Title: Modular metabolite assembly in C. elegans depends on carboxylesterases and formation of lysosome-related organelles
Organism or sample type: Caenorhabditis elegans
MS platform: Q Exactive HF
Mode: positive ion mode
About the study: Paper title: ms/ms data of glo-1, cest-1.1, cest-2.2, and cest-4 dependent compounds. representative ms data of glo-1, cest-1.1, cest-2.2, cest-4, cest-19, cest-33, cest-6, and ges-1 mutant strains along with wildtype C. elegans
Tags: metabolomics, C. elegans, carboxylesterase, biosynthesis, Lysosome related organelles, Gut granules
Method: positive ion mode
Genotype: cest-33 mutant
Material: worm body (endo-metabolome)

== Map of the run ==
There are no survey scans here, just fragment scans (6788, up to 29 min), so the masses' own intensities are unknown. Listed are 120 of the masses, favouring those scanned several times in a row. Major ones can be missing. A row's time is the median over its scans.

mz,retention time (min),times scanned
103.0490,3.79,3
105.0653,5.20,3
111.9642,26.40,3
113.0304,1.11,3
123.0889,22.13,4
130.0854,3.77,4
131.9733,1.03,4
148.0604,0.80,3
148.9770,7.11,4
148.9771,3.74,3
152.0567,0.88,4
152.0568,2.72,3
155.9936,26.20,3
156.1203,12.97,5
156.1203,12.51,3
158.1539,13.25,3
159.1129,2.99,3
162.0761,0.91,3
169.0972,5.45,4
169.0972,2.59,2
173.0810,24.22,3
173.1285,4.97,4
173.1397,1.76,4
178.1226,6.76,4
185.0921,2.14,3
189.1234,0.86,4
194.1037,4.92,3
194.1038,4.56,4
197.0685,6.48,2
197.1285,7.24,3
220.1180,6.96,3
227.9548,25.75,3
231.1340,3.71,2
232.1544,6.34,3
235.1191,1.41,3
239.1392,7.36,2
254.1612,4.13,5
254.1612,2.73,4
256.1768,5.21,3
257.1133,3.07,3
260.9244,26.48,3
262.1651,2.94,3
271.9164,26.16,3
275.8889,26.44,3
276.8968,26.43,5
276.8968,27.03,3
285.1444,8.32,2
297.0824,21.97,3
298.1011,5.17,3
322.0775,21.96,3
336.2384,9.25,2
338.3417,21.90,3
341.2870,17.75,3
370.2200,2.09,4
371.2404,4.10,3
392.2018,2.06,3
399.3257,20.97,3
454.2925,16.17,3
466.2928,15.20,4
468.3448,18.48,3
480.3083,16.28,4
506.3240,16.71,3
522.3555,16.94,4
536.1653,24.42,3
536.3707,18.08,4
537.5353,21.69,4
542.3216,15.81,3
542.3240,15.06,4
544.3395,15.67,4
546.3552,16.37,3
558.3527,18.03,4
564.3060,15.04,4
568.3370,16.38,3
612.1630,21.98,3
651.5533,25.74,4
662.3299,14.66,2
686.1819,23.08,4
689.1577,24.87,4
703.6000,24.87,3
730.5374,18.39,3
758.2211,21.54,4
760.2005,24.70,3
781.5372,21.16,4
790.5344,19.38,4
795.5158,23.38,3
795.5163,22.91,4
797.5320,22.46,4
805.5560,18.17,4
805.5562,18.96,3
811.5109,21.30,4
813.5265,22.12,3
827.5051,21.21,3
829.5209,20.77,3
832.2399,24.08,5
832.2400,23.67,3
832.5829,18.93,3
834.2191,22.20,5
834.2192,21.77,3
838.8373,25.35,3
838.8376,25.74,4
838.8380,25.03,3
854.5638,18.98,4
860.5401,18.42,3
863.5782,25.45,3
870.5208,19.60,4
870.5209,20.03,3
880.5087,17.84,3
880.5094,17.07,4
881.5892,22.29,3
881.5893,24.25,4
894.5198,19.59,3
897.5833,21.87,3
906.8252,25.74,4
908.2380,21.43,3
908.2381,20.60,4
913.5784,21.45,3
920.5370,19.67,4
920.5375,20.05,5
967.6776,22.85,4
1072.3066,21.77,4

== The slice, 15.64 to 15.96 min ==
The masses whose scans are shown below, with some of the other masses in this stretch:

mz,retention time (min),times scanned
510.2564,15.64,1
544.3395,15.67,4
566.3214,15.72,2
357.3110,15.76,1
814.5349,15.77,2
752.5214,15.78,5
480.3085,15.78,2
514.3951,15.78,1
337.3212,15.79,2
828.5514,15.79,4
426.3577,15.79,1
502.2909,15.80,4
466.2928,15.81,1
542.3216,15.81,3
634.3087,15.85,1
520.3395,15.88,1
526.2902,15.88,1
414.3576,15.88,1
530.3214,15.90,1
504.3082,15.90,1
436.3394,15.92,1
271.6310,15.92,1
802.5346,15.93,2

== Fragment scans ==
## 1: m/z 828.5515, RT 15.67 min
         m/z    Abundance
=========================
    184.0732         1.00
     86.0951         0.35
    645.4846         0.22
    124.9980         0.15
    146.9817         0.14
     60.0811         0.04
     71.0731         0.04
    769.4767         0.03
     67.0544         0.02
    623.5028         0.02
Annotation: Ion formula probably C46H80NNaO8P+.

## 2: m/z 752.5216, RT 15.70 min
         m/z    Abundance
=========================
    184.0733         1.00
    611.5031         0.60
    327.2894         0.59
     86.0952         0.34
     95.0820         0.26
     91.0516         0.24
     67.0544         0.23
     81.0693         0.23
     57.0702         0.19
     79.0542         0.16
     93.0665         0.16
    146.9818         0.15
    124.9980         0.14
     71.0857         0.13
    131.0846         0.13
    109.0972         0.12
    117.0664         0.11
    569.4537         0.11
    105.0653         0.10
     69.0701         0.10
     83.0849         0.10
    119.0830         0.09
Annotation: Ion formula C42H75NO8P+; adduct and structure open.

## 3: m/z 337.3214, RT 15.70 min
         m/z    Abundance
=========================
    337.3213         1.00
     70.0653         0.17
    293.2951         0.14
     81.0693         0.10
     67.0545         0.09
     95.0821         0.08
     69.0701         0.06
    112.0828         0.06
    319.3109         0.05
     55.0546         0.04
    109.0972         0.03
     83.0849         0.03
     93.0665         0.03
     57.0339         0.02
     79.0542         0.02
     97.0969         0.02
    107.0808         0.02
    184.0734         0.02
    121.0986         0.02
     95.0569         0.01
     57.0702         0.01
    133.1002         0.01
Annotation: By mass alone: 133.1002 C10H13+, 107.0808 C3H11N2O2+, 83.0849 C6H11+, 81.0693 C6H9+.

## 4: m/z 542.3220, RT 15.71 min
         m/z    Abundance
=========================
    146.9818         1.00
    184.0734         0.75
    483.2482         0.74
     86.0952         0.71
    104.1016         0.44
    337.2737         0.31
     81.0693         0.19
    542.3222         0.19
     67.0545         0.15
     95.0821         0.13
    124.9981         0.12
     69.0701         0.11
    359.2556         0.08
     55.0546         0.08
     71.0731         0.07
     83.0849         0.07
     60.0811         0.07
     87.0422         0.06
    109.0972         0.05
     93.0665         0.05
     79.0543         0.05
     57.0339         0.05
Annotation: Ion formula C26H50NNaO7P+; adduct and structure open.

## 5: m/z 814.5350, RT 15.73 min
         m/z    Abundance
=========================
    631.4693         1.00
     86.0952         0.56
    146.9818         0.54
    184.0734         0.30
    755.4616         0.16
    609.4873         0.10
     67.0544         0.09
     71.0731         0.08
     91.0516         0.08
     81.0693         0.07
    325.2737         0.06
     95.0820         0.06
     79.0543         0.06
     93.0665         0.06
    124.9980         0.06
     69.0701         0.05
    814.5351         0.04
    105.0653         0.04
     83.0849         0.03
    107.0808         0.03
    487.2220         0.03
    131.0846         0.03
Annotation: Ion C45H78NNaO8P+, likely [M+Na]+ of C45H78NO8P; structure open.
Fragment ions:
- m/z 67.0544 C5H7+
- m/z 69.0701 C5H9+
- m/z 79.0543 C6H7+
- m/z 81.0693 C6H9+
- m/z 86.0952 C5H12N+
- m/z 146.9818 C2H5NaO4P+
- m/z 631.4693 C42H63O4+
- m/z 814.5351 C45H78NNaO8P+ precursor

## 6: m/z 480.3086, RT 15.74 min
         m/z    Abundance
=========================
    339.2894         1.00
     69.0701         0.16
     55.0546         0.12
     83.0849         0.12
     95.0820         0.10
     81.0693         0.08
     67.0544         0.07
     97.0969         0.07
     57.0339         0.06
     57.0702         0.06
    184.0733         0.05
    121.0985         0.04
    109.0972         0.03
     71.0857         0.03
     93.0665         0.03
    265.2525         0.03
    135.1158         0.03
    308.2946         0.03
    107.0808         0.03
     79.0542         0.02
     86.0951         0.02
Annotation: Ion formula C23H47NO7P+; adduct and structure open. This ion alone may not settle the call.

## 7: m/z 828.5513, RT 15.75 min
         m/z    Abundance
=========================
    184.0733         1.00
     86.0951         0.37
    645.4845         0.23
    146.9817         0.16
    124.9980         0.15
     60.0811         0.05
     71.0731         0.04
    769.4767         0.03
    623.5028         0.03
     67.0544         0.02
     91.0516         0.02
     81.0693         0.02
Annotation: Ion formula probably C46H80NNaO8P+.

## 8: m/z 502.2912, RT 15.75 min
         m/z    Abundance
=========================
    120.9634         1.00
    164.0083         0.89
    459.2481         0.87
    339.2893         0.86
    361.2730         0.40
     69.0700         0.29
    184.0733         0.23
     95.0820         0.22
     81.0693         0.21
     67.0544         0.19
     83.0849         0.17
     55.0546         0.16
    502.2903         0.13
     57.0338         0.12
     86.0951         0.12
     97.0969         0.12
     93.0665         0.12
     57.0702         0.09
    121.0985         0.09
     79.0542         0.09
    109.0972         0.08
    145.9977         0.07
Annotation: Ion formula C23H46NNaO7P+; adduct and structure open.

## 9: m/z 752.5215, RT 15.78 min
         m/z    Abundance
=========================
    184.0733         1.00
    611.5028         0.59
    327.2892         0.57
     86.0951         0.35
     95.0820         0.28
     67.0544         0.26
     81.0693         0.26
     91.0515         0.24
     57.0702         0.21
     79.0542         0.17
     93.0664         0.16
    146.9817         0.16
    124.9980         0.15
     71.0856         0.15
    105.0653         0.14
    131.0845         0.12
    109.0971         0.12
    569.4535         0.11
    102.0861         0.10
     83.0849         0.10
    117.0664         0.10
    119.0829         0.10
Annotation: Ion formula C42H75NO8P+; adduct and structure open.

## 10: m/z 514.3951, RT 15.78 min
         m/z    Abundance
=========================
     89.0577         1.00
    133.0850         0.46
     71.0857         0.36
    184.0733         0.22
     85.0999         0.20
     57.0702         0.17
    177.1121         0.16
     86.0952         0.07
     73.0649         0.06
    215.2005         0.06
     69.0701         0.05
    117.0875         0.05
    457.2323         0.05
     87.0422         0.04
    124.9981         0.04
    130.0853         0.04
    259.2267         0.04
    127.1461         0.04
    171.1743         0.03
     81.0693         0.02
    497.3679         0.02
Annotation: Ion C25H56NO9+, likely [M+NH4]+ of C25H52O9; structure open.

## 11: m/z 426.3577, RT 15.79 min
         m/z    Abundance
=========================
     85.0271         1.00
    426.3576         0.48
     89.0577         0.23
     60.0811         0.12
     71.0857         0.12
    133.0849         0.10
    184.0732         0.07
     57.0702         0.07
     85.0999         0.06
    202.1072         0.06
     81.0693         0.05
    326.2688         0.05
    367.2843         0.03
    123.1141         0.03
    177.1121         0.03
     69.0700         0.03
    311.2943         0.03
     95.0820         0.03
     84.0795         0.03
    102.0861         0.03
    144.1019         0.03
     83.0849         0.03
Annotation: Ion formula C25H48NO4+; adduct and structure open. Likely class: Fatty Acyls.
Fragment ions:
- m/z 57.0702 C4H9+
- m/z 60.0811 C3H10N+
- m/z 71.0857 C5H11+
- m/z 81.0693 C6H9+
- m/z 85.0271 C4H5O2+
- m/z 85.0999 C6H13+
- m/z 426.3576 C25H48NO4+ precursor

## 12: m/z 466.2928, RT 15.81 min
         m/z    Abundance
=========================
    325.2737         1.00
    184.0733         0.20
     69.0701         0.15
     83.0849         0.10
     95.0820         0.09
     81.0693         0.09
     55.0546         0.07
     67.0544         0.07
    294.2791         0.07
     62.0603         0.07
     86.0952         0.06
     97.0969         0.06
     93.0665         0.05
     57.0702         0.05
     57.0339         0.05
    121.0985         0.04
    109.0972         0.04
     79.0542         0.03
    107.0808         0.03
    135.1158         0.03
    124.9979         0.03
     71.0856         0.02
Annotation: Ion formula C22H45NO7P+; adduct and structure open. This scan alone may not settle the call.

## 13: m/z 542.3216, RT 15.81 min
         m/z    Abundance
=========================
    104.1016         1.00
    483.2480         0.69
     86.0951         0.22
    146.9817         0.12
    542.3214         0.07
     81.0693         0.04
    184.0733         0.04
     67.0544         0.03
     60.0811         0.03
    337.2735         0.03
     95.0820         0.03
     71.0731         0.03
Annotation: Ion formula C26H50NNaO7P+; adduct and structure open. This scan alone may not settle the call.

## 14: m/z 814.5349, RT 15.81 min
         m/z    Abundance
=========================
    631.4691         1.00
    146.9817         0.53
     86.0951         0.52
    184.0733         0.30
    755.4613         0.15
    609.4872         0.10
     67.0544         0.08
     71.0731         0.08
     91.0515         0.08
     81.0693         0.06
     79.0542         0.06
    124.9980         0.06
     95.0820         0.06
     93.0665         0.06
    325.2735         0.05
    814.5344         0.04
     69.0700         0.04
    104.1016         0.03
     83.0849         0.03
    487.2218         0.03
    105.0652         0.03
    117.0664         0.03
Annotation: Ion C45H78NNaO8P+, likely [M+Na]+ of C45H78NO8P; structure open. Likely class: Glycerophospholipids.
Fragment ions:
- m/z 67.0544 C5H7+
- m/z 69.0700 C5H9+
- m/z 79.0542 C6H7+
- m/z 81.0693 C6H9+
- m/z 86.0951 C5H12N+
- m/z 146.9817 C2H5NaO4P+
- m/z 631.4691 C42H63O4+
- m/z 814.5344 C45H78NNaO8P+ precursor

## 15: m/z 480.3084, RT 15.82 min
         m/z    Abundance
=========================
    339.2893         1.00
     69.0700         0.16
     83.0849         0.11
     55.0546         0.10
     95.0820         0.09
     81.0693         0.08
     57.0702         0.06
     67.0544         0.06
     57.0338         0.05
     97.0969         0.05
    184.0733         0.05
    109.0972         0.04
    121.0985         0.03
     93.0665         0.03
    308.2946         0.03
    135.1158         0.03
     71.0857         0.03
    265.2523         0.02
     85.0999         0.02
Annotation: Ion formula C23H47NO7P+; adduct and structure open.

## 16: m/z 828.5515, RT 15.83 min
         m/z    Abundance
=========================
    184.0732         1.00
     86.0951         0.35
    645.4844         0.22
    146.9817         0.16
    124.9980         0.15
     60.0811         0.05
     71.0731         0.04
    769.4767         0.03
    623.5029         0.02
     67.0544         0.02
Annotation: Ion formula probably C46H80NNaO8P+.

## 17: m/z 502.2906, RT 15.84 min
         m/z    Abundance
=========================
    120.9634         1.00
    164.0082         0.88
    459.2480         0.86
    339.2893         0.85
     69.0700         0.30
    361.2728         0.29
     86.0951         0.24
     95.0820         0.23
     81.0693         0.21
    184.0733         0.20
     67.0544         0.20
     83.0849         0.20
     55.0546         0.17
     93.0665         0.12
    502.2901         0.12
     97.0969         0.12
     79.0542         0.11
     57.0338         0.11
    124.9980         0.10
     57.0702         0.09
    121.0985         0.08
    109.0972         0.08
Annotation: Ion formula C23H46NNaO7P+; adduct and structure open.

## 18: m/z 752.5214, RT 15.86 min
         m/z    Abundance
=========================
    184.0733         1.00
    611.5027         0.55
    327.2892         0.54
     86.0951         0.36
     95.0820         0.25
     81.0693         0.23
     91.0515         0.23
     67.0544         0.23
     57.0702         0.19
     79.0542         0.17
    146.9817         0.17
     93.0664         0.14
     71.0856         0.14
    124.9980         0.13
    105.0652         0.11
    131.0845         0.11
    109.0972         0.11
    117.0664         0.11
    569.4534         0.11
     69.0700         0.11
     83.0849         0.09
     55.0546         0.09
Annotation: Ion formula C42H75NO8P+; adduct and structure open.

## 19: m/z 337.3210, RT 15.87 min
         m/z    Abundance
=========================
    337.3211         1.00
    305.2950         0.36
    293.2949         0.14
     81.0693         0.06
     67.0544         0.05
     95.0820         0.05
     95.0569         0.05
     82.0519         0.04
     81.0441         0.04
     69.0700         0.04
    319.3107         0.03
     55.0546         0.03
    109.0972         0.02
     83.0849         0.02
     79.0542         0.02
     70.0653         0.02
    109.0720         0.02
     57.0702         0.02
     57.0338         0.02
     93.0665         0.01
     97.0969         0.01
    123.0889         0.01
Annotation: By mass alone: 83.0849 C6H11+, 81.0693 C6H9+, 81.0441 C4H5N2+.

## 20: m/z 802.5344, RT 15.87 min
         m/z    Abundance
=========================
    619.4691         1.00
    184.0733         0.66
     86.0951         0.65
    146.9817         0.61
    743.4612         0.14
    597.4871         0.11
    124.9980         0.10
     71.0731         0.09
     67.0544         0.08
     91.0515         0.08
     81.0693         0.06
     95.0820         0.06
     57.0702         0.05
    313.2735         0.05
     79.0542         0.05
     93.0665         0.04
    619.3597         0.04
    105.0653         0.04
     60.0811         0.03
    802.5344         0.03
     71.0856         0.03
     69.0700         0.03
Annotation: Ion formula C44H78NNaO8P+; adduct and structure open. Likely class: Glycerophospholipids.
Fragment ions:
- m/z 57.0702 C4H9+
- m/z 67.0544 C5H7+
- m/z 79.0542 C6H7+
- m/z 81.0693 C6H9+
- m/z 86.0951 C5H12N+
- m/z 146.9817 C2H5NaO4P+
- m/z 597.4871 C42H63NO+•
- m/z 619.4691 C41H63O4+
- m/z 802.5344 C44H78NNaO8P+ precursor

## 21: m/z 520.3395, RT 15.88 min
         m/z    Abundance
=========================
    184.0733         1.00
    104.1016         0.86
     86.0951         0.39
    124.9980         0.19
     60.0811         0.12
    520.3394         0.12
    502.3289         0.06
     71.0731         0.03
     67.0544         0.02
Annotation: Ion formula C26H51NO7P+; adduct and structure open. This scan alone may not settle the call.

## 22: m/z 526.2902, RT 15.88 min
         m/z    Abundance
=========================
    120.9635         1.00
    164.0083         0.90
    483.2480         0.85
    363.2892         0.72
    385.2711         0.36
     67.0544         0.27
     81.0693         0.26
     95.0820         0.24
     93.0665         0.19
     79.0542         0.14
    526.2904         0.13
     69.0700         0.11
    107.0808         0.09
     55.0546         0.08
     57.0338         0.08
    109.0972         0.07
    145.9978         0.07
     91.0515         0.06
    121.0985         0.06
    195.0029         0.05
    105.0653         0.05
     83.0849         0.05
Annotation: Ion formula C25H46NNaO7P+; adduct and structure open. This ion alone may not settle the call.

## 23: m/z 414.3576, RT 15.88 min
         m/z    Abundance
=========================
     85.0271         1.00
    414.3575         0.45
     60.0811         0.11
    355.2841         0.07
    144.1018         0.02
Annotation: Level 3: CAR 17:0 | C24H47NO4 | [M+H]+.
Fragment ions:
- m/z 60.0811 C3H10N+
- m/z 85.0271 C4H5O2+
- m/z 414.3575 C24H48NO4+ precursor

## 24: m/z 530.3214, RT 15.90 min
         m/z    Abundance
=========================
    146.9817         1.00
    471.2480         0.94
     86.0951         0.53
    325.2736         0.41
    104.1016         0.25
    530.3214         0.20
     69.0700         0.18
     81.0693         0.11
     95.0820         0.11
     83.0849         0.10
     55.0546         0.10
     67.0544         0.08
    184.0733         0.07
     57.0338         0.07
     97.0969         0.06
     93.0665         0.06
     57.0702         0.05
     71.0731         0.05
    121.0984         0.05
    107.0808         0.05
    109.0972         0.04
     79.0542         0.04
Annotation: Likely the lipid LPC 17:1 (C25H50NO7P, [M+Na]+).
Fragment ions:
- m/z 55.0546 C4H7+
- m/z 57.0338 C3H5O+
- m/z 57.0702 C4H9+
- m/z 67.0544 C5H7+
- m/z 69.0700 C5H9+
- m/z 81.0693 C6H9+
- m/z 83.0849 C6H11+
- m/z 86.0951 C5H12N+
- m/z 146.9817 C2H5NaO4P+
- m/z 325.2736 C23H35N+•
- m/z 530.3214 C25H50NNaO7P+ precursor

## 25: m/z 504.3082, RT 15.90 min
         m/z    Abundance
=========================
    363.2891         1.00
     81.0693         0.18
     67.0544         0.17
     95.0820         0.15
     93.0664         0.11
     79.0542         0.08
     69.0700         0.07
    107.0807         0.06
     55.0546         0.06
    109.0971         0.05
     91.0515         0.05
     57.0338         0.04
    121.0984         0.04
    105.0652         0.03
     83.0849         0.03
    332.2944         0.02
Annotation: Lipid: LPE 20:3 (C25H46NO7P, [M+H]+). Double-bond position and branching are not determined.
Fragment ions:
- m/z 55.0546 C4H7+
- m/z 67.0544 C5H7+
- m/z 69.0700 C5H9+
- m/z 79.0542 C6H7+
- m/z 81.0693 C6H9+

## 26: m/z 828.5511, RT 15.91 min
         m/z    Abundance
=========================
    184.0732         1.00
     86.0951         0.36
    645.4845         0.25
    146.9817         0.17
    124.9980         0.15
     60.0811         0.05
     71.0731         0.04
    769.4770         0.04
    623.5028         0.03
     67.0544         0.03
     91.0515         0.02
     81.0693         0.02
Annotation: Ion formula probably C46H80NNaO8P+.

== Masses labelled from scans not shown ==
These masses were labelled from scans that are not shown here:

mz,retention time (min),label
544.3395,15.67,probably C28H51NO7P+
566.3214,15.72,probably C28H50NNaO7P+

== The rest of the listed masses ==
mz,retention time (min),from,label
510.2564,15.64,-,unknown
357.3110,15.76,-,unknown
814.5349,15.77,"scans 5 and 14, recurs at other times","probably C45H78NO8P [M+Na]+ (perhaps background, or a peak's tail)"
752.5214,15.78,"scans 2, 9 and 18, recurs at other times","probably C42H75NO8P+ (perhaps background, or a peak's tail)"
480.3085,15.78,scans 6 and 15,probably C23H47NO7P+
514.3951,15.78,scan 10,probably C25H52O9 [M+NH4]+
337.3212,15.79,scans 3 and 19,unknown
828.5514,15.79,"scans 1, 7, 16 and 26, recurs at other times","tentatively C46H80NNaO8P+ (perhaps background, or a peak's tail)"
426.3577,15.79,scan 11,C25H48NO4+
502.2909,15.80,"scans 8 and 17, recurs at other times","probably C23H46NNaO7P+ (perhaps background, or a peak's tail)"
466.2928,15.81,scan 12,probably C22H45NO7P+
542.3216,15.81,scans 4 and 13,probably C26H50NNaO7P+
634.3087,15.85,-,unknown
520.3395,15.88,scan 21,probably C26H51NO7P+
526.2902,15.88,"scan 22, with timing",probably [M+Na]+ of the molecule that gives 504.3082 (LPE 20:3)
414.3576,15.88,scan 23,"CAR 17:0, C24H47NO4 [M+H]+"
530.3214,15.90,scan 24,"likely LPC 17:1, C25H50NO7P [M+Na]+"
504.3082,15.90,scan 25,"LPE 20:3, C25H46NO7P [M+H]+"
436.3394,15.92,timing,probably [M+Na]+ of the molecule that gives 414.3576 (CAR 17:0)
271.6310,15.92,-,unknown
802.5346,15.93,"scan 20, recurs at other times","C44H78NNaO8P+ (perhaps background, or a peak's tail)"

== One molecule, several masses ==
- At 15.88 min, 2 masses probably come from one molecule, CAR 17:0 (C24H47NO4): 414.3576 [M+H]+ and 436.3394 [M+Na]+.
- At 15.90 min, 2 masses probably come from one molecule, LPE 20:3 (C25H46NO7P): 504.3082 [M+H]+ and 526.2902 [M+Na]+.